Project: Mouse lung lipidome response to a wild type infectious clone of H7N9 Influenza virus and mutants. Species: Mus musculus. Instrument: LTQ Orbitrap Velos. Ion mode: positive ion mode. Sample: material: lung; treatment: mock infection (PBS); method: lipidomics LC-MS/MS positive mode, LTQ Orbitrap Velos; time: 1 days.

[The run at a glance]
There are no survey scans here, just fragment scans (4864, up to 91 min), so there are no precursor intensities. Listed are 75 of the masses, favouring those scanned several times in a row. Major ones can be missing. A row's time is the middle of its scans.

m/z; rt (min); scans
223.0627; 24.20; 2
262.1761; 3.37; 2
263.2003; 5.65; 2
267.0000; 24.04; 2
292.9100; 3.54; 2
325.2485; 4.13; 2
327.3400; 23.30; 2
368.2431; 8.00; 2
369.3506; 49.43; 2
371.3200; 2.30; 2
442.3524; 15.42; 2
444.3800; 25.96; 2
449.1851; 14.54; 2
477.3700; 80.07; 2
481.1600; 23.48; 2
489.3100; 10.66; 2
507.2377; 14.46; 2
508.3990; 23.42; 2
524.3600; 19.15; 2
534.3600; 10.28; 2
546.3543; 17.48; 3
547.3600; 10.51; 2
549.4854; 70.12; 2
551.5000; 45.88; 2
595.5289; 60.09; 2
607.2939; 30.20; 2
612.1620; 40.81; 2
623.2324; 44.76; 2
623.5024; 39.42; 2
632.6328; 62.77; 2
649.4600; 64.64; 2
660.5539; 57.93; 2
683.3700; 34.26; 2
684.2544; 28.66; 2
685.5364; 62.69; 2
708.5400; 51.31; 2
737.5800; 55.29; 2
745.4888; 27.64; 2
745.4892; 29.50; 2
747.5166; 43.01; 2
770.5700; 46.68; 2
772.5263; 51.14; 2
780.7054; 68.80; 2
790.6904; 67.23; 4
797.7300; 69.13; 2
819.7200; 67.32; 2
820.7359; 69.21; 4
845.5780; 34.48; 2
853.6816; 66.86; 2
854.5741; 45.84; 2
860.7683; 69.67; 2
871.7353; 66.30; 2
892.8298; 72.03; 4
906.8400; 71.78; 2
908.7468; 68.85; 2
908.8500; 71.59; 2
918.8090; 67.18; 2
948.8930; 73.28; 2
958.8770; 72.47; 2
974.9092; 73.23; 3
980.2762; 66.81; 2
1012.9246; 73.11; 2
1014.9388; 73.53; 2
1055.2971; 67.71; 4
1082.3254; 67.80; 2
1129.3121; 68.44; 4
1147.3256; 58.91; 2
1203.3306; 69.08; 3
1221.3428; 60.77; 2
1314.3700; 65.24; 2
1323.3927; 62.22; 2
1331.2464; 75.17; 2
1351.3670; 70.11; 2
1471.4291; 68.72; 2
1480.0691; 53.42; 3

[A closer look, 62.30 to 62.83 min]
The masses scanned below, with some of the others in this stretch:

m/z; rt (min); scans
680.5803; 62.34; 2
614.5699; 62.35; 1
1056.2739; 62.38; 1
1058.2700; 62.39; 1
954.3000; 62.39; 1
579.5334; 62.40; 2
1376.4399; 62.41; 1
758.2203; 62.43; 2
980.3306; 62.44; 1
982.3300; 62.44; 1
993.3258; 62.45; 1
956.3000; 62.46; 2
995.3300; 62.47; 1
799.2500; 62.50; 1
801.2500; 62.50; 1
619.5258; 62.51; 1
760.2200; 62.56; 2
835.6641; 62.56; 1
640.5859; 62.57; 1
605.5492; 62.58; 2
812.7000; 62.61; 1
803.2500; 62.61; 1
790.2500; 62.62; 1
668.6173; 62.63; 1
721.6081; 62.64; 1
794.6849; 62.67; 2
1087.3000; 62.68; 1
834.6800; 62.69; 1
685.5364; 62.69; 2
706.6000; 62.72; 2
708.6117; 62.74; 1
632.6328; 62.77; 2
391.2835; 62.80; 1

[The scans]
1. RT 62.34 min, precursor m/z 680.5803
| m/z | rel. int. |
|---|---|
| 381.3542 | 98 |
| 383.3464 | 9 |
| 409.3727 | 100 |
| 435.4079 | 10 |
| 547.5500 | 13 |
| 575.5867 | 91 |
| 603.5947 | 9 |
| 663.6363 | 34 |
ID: Ion formula C41H78NO6+; adduct and structure open. A better scan would help confirm this.

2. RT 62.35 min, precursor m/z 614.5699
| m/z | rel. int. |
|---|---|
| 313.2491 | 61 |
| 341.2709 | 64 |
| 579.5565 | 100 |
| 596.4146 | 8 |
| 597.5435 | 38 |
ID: Ion formula probably C37H76NO5+.
Annotated peaks:
  597.5435 C37H73O5+ (NH3 lost)

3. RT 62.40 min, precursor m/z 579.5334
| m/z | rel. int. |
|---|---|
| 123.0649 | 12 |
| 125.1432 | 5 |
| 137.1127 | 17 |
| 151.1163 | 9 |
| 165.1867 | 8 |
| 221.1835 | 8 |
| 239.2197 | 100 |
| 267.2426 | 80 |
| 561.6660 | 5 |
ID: Ion formula C37H71O4+; adduct and structure open. A better scan would help confirm this.

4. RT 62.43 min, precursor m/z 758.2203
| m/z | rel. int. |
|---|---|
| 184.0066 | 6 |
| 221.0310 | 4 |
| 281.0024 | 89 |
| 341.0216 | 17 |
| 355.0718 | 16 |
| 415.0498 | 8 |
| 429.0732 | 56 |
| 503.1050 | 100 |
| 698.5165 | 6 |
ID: Likely siloxane background ion. A better scan would help confirm this.

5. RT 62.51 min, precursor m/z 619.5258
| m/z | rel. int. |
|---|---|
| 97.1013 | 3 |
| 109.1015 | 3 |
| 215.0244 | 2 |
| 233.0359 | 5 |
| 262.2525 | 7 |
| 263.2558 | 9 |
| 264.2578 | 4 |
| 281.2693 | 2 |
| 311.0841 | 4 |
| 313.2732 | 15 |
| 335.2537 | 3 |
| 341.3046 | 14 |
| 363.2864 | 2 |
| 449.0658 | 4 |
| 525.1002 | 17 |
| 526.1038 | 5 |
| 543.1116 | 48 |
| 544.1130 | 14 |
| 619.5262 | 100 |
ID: Ion formula C37H72NaO5+; adduct and structure open.

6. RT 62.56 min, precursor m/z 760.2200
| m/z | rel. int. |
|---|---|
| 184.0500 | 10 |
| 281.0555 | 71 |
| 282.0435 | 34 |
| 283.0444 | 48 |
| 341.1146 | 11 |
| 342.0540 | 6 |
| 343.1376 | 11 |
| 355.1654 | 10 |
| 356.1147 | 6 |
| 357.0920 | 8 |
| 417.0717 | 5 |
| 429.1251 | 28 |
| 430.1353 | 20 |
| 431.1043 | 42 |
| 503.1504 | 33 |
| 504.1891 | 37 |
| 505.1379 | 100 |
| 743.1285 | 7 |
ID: Likely siloxane background ion. A better scan would help confirm this.

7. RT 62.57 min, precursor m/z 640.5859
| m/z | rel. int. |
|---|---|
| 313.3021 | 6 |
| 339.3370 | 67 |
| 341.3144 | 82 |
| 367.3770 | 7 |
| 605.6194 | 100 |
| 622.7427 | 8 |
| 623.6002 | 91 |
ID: Ion formula probably C39H78NO5+. Much of the strong signal is not assigned to this ion.

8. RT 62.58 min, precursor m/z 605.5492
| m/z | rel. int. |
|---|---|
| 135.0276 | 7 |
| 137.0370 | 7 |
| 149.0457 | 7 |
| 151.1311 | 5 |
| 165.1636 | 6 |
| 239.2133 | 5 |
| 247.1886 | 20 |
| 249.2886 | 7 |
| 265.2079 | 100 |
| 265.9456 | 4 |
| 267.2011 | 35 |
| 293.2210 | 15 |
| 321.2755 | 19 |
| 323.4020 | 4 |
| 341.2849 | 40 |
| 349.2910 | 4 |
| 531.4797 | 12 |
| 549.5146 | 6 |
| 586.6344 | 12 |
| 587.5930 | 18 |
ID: Ion formula C39H73O4+; adduct and structure open. A better scan would help confirm this.

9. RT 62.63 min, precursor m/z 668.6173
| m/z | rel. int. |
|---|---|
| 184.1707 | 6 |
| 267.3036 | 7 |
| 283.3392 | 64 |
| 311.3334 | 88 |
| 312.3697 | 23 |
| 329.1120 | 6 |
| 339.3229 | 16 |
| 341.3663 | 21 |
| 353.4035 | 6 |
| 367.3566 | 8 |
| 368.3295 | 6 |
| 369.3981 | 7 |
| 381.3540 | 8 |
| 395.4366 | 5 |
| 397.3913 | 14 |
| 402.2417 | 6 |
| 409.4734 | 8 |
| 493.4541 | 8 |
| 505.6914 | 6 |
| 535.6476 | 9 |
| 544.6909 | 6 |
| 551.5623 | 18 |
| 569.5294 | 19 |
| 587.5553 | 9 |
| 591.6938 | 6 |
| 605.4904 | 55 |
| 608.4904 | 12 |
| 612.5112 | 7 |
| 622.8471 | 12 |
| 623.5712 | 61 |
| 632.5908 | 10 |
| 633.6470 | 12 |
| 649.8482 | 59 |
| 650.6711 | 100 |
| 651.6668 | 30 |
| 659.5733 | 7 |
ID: Ion formula probably C41H82NO5+.

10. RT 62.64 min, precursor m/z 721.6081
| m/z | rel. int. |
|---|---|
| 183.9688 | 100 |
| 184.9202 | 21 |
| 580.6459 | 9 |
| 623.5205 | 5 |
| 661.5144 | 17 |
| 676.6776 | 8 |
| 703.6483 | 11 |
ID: Ion formula probably C43H81N2O6+. This ion alone may not settle the call. Much of the strong signal is not assigned to this ion.

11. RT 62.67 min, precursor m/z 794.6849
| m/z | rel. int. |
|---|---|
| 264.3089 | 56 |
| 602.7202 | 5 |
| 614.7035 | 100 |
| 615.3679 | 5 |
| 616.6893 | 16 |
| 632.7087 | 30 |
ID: Ion formula C48H92NO7+; adduct and structure open. A better scan would help confirm this. Much of the strong signal is not assigned to this ion.

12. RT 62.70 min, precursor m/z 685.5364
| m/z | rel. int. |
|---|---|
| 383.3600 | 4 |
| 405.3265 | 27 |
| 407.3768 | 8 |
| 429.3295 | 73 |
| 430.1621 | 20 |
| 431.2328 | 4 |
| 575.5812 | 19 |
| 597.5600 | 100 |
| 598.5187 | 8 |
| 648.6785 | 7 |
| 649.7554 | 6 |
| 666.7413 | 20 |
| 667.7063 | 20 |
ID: Ion formula C41H74NaO6+; adduct and structure open. A better scan would help confirm this.

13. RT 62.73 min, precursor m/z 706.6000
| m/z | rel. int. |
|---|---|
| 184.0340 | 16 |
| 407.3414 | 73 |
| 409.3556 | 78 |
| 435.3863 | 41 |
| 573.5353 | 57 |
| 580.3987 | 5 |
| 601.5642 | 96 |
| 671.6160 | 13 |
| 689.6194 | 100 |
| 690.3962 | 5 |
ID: Ion formula C43H80NO6+; adduct and structure open. Class: Glycerolipids. A better scan would help confirm this.
Annotated peaks:
  407.3414 C25H45NO3+•

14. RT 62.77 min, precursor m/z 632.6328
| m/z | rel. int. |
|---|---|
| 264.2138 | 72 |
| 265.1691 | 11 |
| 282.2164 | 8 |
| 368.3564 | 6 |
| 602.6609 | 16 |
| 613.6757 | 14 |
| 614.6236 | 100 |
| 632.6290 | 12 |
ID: Ion formula probably C42H82NO2+.

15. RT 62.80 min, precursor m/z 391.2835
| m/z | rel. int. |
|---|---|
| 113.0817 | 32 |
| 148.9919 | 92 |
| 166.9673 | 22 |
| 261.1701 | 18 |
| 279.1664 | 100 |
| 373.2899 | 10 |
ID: Ion formula probably C24H39O4+. A better scan would help confirm this. Much of the strong signal is not assigned to this ion.

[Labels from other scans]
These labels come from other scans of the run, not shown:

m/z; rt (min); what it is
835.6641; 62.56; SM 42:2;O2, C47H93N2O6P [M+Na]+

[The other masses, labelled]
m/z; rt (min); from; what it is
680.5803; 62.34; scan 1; probably C41H78NO6+
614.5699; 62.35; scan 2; tentatively C37H76NO5+
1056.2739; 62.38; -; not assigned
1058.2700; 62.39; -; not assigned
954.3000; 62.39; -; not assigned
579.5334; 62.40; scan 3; probably C37H71O4+
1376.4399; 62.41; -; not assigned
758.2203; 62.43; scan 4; probably a siloxane background ion
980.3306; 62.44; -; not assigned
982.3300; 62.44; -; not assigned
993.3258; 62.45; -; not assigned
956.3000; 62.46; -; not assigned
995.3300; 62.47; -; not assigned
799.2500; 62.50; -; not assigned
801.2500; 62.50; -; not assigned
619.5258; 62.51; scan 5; probably C37H72NaO5+
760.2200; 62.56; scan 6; probably a siloxane background ion
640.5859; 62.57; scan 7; tentatively C39H78NO5+ (the spectrum may be mixed)
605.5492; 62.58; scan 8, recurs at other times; probably C39H73O4+ (perhaps background, or a peak's tail)
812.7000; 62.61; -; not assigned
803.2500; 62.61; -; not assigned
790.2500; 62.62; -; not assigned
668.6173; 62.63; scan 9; tentatively C41H82NO5+
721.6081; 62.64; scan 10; tentatively C43H81N2O6+ (the spectrum may be mixed)
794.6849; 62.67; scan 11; probably C48H92NO7+ (the spectrum may be mixed)
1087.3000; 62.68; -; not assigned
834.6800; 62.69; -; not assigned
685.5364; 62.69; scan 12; probably C41H74NaO6+
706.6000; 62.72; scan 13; probably C43H80NO6+
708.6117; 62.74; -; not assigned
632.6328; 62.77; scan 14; tentatively C42H82NO2+
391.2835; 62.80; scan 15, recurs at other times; tentatively C24H39O4+ (the spectrum may be mixed) (perhaps background, or a peak's tail)